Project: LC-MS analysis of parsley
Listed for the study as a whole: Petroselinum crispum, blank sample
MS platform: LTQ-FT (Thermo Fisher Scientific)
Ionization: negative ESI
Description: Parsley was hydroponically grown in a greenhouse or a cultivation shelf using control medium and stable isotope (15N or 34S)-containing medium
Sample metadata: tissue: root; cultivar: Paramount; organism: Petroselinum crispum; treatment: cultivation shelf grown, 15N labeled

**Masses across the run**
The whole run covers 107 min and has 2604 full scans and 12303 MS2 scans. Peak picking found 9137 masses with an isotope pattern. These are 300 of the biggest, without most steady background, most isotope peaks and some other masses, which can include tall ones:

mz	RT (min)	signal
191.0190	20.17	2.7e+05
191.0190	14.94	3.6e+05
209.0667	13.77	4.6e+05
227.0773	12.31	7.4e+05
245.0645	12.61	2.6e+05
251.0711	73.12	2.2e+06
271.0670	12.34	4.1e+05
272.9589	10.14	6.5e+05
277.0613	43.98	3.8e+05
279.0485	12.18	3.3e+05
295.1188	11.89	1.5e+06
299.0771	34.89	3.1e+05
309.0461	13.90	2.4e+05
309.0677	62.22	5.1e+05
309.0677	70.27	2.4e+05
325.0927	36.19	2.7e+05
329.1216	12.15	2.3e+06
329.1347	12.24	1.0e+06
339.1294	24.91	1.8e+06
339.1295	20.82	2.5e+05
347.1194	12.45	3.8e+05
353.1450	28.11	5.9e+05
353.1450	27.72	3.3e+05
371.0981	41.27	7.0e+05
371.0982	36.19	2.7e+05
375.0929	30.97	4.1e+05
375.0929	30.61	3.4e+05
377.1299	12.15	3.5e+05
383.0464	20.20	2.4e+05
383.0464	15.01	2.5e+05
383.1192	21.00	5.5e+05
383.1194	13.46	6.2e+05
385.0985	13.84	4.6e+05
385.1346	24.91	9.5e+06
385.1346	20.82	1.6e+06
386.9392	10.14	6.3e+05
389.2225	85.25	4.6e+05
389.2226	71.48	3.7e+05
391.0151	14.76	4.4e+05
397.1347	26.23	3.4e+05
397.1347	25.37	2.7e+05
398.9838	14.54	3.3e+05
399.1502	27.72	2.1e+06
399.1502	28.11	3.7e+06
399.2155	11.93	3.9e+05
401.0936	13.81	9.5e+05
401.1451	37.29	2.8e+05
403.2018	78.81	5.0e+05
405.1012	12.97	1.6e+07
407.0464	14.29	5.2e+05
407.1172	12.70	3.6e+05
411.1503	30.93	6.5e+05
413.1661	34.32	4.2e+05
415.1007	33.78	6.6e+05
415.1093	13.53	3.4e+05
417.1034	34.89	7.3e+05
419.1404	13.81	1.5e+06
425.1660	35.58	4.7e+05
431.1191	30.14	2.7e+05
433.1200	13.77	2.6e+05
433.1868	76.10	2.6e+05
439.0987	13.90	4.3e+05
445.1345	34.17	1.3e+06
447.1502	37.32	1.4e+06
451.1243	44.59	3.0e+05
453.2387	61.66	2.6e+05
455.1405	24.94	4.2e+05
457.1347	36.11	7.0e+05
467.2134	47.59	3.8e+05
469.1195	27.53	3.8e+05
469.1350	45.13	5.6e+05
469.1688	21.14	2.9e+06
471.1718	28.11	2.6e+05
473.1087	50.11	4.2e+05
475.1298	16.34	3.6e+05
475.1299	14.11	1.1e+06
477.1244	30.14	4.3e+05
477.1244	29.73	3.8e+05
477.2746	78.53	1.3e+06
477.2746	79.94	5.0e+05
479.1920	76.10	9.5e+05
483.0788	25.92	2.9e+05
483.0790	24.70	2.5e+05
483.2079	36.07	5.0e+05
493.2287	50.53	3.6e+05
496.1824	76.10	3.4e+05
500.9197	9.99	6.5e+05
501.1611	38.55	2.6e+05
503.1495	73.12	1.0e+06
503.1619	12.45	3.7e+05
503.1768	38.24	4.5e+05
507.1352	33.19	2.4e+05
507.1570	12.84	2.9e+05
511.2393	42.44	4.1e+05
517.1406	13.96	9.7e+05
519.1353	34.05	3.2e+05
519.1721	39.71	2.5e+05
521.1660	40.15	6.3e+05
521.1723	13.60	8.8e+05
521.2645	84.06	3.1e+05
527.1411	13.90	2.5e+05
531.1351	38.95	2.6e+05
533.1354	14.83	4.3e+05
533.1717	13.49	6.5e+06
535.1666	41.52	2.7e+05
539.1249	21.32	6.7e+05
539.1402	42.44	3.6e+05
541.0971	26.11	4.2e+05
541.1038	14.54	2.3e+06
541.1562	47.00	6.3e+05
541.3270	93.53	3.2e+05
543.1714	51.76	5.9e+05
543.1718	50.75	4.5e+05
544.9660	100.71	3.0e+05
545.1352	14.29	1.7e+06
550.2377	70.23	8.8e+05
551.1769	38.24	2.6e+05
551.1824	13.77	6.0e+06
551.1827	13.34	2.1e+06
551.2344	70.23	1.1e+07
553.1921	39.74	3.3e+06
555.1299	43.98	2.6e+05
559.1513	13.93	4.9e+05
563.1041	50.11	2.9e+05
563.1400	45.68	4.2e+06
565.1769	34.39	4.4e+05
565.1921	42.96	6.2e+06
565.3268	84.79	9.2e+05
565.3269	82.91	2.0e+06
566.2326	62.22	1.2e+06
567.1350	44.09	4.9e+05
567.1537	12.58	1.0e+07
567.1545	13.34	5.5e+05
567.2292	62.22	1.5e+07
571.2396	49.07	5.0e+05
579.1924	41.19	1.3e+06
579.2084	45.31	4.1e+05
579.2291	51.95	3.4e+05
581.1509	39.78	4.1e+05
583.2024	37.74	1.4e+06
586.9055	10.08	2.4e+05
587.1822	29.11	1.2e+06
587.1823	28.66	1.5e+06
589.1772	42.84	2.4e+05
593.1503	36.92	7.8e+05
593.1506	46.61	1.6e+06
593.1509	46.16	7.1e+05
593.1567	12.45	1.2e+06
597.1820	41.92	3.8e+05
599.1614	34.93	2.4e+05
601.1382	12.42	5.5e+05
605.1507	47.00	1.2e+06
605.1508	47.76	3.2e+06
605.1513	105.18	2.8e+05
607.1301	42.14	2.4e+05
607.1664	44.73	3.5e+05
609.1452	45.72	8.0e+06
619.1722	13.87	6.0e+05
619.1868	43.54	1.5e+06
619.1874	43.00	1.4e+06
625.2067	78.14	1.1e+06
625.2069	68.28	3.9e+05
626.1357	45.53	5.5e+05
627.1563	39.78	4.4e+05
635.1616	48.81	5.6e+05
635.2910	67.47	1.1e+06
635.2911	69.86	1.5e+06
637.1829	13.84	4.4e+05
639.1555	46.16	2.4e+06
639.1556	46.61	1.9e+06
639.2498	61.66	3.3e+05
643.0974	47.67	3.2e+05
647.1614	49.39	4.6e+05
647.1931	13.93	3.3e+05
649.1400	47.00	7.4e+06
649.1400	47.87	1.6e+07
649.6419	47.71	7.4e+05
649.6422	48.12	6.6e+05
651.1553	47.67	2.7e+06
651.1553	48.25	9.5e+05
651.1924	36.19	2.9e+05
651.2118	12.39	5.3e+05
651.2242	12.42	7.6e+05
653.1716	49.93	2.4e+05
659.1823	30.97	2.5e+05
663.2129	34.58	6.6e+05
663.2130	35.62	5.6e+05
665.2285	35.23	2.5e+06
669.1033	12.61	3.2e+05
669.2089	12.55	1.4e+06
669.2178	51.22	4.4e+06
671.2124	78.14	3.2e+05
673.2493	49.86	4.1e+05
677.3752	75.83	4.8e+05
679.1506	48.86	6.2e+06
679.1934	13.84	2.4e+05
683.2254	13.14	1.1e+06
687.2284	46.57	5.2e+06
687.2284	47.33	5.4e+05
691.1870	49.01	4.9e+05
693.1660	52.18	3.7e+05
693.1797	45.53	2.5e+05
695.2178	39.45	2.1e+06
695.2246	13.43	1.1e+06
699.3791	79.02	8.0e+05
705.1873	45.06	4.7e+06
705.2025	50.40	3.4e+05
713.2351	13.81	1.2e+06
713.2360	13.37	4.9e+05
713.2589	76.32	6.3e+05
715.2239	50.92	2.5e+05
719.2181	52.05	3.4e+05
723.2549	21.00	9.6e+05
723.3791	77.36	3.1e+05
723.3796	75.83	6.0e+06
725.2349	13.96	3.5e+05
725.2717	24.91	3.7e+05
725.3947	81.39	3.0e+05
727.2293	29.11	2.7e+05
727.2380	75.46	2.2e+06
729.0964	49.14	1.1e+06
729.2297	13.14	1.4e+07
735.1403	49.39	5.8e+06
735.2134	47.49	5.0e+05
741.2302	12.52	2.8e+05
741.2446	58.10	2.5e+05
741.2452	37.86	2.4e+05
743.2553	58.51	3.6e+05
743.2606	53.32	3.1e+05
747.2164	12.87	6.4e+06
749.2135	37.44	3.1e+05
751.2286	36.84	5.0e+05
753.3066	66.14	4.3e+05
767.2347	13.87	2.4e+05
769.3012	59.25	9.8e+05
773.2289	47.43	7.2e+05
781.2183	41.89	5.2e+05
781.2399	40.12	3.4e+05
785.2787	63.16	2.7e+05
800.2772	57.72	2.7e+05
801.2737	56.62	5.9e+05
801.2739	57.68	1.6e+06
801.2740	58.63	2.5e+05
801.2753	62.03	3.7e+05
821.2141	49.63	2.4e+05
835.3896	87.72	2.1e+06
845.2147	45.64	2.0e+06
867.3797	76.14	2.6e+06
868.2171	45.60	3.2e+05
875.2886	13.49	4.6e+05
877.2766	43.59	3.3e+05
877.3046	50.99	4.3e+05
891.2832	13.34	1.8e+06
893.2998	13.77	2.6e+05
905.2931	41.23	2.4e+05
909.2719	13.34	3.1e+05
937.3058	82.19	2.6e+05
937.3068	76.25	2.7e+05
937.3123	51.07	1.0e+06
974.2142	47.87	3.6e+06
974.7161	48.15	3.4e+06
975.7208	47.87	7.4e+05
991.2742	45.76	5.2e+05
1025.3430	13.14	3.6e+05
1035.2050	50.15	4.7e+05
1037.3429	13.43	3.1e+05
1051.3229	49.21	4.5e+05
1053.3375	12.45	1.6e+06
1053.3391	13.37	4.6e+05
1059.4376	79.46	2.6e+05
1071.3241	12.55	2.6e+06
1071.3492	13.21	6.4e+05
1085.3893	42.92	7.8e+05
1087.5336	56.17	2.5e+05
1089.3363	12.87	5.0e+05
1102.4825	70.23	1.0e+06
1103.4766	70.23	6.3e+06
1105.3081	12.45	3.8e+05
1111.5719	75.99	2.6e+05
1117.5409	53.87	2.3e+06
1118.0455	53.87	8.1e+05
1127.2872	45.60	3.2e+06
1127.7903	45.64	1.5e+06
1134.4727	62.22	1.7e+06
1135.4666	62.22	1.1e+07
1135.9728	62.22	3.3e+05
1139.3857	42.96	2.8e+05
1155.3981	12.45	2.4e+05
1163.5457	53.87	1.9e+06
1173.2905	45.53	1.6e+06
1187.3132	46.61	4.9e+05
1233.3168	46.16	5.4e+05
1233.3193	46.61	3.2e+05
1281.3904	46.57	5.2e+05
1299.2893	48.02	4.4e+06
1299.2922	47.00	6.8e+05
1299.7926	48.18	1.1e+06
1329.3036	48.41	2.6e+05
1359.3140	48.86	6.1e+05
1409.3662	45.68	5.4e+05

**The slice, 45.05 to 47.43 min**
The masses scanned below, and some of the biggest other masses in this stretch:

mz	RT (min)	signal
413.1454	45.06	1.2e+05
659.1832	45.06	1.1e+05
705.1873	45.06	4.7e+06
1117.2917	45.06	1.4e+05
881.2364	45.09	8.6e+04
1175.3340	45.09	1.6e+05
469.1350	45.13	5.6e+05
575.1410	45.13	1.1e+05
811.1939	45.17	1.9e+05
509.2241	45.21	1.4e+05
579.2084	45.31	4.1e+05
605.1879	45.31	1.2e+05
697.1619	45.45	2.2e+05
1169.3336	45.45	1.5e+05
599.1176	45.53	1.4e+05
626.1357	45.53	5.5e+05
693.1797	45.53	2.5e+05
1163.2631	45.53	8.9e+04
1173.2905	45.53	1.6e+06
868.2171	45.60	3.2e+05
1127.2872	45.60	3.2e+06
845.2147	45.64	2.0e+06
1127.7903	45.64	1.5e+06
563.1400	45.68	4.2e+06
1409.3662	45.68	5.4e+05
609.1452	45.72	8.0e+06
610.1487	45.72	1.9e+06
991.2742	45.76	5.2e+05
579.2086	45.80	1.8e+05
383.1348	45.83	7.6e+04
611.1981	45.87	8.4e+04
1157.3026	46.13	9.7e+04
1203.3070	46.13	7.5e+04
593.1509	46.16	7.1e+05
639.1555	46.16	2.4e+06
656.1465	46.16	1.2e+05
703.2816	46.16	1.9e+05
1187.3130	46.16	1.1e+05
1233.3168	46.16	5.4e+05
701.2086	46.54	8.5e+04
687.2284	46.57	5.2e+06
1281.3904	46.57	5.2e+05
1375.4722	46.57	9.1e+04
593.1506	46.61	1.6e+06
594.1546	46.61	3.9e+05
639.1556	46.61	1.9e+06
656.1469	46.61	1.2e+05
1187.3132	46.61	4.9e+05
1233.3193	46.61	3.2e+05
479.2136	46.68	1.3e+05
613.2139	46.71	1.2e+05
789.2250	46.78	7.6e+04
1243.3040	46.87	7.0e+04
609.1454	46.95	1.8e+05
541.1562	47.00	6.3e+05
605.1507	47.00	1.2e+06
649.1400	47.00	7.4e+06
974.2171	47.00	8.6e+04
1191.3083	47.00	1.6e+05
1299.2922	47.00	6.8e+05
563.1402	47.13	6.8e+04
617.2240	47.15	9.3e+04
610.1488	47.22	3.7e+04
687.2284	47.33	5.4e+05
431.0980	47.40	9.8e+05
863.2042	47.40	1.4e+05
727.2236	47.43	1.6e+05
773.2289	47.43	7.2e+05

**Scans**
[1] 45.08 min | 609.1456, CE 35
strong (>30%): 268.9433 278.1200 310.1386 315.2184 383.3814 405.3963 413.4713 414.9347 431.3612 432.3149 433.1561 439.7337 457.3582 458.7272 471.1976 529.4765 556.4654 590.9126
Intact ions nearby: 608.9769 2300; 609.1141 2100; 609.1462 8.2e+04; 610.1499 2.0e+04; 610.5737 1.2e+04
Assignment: Composition C27H29O16-; not identified further. Much of the strong signal is not assigned to this ion.

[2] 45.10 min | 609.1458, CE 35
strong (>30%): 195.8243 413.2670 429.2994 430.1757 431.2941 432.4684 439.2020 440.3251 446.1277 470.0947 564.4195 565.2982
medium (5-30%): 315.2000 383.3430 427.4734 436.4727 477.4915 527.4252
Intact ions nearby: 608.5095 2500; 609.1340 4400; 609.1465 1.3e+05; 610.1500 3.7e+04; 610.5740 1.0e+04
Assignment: Tentative composition C27H29O16-. This scan alone may not settle the call. Much of the strong signal is not assigned to this ion.

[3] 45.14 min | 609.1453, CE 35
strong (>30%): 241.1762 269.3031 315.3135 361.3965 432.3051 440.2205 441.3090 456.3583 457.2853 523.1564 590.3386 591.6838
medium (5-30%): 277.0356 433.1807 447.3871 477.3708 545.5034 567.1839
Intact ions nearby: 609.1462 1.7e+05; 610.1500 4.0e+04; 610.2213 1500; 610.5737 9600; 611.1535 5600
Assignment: Tentative composition C27H29O16-. Much of the strong signal is not assigned to this ion.

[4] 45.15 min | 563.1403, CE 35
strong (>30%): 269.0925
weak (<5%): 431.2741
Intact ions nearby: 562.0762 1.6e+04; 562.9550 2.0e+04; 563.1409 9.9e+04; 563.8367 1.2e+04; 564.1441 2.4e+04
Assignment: Tentative composition C26H27O14-. This scan alone may not settle the call. Much of the strong signal is not assigned to this ion.

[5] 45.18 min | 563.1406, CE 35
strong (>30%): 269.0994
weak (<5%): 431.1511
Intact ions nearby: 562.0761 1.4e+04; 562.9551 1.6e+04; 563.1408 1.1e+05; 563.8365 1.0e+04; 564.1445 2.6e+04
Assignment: Tentative composition C26H27O14-. This scan alone may not settle the call.

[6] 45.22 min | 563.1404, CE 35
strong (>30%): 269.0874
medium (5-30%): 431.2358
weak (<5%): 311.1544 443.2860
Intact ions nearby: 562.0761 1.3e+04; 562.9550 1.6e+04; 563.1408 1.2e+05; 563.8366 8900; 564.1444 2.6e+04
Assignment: Tentative composition C26H27O14-. (p = 0.85).
Possible structures for C25H26O12 [M+HCOO]- (probability): 6'-Malonyl-3-Glu Medicarpin (NMR), COc1ccc2c(c1)OC1c3ccc(OC4OC(COC(=O)CC(=O)O)C(O)C(O)C4O)cc3OCC21: 0.28; other: 0.72
Assigned peaks: m/z 269.0874 C9H17O9-

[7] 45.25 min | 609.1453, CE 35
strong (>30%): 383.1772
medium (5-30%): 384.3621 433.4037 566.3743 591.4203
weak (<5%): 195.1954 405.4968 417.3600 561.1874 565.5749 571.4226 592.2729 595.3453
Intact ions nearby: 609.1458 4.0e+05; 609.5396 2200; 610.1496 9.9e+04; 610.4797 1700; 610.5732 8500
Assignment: Comes out with scan 4, and together they fit one molecule, C26H28O14, as [M-H]- there and [M+HCOO]- here. That would make the ion C27H29O16-.

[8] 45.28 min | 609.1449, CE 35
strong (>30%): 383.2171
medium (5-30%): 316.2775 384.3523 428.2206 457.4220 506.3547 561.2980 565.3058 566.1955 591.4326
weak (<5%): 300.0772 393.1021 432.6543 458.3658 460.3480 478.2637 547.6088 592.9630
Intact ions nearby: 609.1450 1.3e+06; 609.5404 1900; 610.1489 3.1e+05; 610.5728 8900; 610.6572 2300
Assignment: Comes out with scan 4, and the two masses fit one molecule, C26H28O14, as [M-H]- there and [M+HCOO]- here. So this ion is probably C27H29O16-.

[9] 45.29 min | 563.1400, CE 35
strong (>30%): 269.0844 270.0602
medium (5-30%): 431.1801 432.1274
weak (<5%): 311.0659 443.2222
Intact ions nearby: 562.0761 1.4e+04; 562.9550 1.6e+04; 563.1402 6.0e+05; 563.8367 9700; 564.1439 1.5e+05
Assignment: Tentative composition C26H27O14-. This scan alone may not settle the call.

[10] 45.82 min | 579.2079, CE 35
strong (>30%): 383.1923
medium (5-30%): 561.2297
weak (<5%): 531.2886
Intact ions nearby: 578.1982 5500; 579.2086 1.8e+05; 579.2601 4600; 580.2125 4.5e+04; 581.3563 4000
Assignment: Tentative composition C28H35O13-.

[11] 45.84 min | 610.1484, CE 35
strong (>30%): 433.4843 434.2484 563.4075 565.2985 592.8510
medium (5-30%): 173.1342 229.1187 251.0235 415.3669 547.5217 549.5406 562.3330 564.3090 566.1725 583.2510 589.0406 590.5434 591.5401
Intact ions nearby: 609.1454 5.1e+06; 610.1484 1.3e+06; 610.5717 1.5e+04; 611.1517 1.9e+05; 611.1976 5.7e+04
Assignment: Tentative composition C27H29O16-. The selected precursor is its M+1 isotope peak.

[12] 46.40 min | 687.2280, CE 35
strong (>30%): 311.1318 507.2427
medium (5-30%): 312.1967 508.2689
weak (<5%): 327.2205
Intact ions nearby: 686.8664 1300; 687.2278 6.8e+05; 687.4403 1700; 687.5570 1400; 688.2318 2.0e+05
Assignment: Candidate ion formulas, none certain: C26H45N2O15P2- 0.10. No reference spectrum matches.

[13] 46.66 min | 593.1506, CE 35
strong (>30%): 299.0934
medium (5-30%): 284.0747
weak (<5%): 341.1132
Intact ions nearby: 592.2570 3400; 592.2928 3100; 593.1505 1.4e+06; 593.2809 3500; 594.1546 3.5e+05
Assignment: Ion C27H29O15-, likely [M+HCOO]- of C26H28O13; structure open. (p = 0.71).
Possible structures for C26H28O13 [M+HCOO]- (probability): COc1ccc2c(c1OC)OC1c3ccc(OC4OC(COC(=O)CC(=O)O)C(O)C(O)C4O)cc3OCC21: 0.20; other: 0.80
Assigned peaks: m/z 299.0934 C17H15O5-

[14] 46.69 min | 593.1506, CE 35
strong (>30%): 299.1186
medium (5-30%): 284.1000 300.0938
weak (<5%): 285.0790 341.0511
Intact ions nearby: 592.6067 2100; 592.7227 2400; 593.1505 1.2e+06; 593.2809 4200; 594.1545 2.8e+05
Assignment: Tentative composition C27H29O15-. This ion alone may not settle the call. Much of the strong signal is not assigned to this ion.

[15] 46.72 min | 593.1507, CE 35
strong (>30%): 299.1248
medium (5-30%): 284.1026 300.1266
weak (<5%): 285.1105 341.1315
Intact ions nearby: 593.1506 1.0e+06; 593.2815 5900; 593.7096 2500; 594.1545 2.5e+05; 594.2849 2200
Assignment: Tentative composition C27H29O15-. This ion alone may not settle the call. Much of the strong signal is not assigned to this ion.

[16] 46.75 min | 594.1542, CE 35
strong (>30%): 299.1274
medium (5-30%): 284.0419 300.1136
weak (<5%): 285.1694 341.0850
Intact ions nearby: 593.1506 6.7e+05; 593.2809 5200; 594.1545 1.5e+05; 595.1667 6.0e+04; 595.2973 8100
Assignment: Tentative composition C27H29O15-. The selected precursor is its M+1 isotope peak.

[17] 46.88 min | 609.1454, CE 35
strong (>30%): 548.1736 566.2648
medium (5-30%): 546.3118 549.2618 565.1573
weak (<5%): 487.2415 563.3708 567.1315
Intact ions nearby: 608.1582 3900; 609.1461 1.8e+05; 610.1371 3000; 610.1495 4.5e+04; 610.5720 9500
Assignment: Tentative composition C27H29O16-. This scan alone may not settle the call. Much of the strong signal is not assigned to this ion.

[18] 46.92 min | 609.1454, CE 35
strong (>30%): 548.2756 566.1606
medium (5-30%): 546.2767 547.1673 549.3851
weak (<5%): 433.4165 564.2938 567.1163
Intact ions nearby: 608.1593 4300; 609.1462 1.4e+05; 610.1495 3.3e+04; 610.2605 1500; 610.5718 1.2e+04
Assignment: Tentative composition C27H29O16-. Much of the strong signal is not assigned to this ion.

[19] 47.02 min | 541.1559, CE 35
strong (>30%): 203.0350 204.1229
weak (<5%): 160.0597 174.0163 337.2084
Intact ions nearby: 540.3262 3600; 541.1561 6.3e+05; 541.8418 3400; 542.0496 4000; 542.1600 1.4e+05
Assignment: Tentative composition C24H29O14-. (p = 0.65).
Assigned peaks: m/z 203.0350 C11H7O4-

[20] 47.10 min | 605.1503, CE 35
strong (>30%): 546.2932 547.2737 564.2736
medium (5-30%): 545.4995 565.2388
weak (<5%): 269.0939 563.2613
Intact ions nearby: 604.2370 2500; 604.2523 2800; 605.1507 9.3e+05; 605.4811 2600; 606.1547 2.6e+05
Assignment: Tentative composition C28H29O15-. This scan alone may not settle the call. Much of the strong signal is not assigned to this ion.

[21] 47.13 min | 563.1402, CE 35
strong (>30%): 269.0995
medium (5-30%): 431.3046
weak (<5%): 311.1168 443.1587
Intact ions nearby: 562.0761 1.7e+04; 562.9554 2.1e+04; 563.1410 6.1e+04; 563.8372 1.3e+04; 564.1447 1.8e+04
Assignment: Tentative composition C26H27O14-. This scan alone may not settle the call.

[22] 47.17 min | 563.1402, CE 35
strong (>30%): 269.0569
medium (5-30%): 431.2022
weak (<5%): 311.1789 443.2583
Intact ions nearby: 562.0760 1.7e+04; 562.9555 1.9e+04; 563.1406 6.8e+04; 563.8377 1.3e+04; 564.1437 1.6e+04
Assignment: Tentative composition C26H27O14-. This scan alone may not settle the call. Much of the strong signal is not assigned to this ion.

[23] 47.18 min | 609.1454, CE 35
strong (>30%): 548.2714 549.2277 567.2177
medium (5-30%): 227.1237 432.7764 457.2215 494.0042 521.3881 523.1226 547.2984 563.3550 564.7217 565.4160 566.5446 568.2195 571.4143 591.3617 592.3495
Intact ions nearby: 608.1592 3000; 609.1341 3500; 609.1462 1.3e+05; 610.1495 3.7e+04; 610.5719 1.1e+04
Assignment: Composition C27H29O16-; not identified further. Much of the strong signal is not assigned to this ion.

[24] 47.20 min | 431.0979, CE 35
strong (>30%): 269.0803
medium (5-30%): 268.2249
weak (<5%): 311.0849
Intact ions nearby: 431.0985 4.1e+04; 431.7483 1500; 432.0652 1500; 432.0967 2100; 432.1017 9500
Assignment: Tentative composition C21H19O10-. This scan alone may not settle the call.

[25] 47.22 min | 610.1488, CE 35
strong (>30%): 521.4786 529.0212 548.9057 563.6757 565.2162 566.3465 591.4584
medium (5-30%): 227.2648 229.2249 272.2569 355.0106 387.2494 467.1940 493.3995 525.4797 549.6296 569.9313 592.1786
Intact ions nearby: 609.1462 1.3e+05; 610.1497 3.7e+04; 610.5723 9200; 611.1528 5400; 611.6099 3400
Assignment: Tentative composition C27H29O16-. The selected precursor is its M+1 isotope peak.

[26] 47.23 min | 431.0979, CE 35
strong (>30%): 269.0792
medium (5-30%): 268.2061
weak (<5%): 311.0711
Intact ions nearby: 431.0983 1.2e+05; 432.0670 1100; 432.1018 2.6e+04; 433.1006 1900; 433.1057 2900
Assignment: Tentative composition C21H19O10-. This scan alone may not settle the call. Much of the strong signal is not assigned to this ion.

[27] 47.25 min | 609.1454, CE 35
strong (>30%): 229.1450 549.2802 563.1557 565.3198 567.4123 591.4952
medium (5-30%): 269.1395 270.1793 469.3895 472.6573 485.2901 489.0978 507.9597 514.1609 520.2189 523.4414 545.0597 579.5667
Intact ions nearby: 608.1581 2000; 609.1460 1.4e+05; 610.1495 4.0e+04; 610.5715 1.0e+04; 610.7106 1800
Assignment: Tentative composition C27H29O16-. Much of the strong signal is not assigned to this ion.

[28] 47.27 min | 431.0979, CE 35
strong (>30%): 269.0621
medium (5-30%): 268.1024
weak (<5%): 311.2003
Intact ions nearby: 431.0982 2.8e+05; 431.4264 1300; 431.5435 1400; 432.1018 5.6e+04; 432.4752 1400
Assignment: Composition C21H19O10-; not identified further. (p = 0.91)

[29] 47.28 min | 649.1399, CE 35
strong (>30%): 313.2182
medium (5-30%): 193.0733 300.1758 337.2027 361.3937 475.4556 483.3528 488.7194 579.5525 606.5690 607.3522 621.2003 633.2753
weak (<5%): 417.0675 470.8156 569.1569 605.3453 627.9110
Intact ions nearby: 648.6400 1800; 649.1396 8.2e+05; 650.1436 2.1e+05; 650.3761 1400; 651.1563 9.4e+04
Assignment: Candidate ion formulas, none certain: C29H29O17- 0.39. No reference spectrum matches.

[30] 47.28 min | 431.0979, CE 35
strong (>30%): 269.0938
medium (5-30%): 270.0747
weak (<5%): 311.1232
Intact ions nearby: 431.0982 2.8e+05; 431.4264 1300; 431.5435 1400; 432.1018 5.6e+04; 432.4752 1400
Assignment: Tentative composition C21H19O10-. This scan alone may not settle the call. Much of the strong signal is not assigned to this ion.

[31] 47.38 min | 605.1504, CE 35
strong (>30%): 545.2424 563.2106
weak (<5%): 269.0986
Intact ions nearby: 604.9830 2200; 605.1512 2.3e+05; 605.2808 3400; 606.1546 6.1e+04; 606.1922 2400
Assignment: Tentative composition C28H29O15-. This scan alone may not settle the call. Much of the strong signal is not assigned to this ion.

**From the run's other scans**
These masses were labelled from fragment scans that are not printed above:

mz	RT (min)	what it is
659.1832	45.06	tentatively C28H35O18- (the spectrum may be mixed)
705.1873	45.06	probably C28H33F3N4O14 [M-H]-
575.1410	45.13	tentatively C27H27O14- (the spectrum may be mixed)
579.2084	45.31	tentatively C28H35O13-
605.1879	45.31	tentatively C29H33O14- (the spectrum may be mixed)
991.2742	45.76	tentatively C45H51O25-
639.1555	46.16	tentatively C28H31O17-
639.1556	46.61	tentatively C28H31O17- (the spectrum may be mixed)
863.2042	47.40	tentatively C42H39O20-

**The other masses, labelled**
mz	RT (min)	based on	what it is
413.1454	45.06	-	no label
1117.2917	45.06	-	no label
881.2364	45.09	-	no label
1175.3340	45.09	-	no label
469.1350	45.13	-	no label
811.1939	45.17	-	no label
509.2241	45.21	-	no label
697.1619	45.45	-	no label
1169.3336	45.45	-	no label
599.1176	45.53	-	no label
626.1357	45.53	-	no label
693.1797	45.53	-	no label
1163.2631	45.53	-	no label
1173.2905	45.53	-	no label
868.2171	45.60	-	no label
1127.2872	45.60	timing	probably [2M-H]- of the molecule that gives 563.1400 (tentatively C26H28O14)
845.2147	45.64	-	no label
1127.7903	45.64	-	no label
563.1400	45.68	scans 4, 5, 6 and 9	tentatively C26H27O14- (the spectrum may be mixed), which with 609.1452 and 1127.2872 fits [M-H]- of C26H28O14
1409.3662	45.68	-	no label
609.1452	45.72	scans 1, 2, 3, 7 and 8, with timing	probably [M+HCOO]- of the molecule that gives 563.1400 (tentatively C26H28O14)
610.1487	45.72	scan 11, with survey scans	probably an isotope peak of 609.1452
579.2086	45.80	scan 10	tentatively C28H35O13-
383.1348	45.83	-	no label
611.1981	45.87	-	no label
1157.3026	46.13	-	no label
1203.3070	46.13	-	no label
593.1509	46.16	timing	probably [M-H]- of the molecule that gives 639.1555 (tentatively C27H30O15)
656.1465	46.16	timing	probably [M+NO3]- of the molecule that gives 639.1555 (tentatively C27H30O15)
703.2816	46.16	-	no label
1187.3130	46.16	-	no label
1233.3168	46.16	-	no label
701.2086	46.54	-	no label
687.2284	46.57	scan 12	no label
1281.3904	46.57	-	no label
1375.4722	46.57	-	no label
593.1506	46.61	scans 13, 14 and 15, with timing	probably [M-H]- of the molecule that gives 639.1556 (tentatively C27H30O15)
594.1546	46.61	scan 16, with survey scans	probably an isotope peak of 593.1506
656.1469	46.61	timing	probably [M+NO3]- of the molecule that gives 639.1556 (tentatively C27H30O15)
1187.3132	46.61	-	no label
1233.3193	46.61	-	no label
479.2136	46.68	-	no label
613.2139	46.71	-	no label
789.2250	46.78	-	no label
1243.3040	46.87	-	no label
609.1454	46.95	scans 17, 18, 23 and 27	tentatively C27H29O16- (the spectrum may be mixed)
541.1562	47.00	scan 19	tentatively C24H29O14-
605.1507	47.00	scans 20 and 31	tentatively C28H29O15- (the spectrum may be mixed)
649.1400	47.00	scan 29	no label
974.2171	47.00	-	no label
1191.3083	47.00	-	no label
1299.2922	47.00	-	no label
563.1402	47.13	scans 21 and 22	tentatively C26H27O14-
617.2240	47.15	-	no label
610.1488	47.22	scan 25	perhaps an isotope peak of C27H29O16-
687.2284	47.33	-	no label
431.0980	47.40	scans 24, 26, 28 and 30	tentatively C21H19O10-
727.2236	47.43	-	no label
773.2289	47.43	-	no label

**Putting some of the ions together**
- At 45.68 min, 3 masses probably come from one molecule, C26H28O14: 563.1400 [M-H]-, 609.1452 [M+HCOO]- and 1127.2872 [2M-H]-.
- At 46.16 min, 3 masses probably come from one molecule, C27H30O15: 639.1555 [M+HCOO]-, 593.1509 [M-H]- and 656.1465 [M+NO3]-.
- At 46.61 min, 3 masses probably come from one molecule, C27H30O15: 639.1556 [M+HCOO]-, 593.1506 [M-H]- and 656.1469 [M+NO3]-.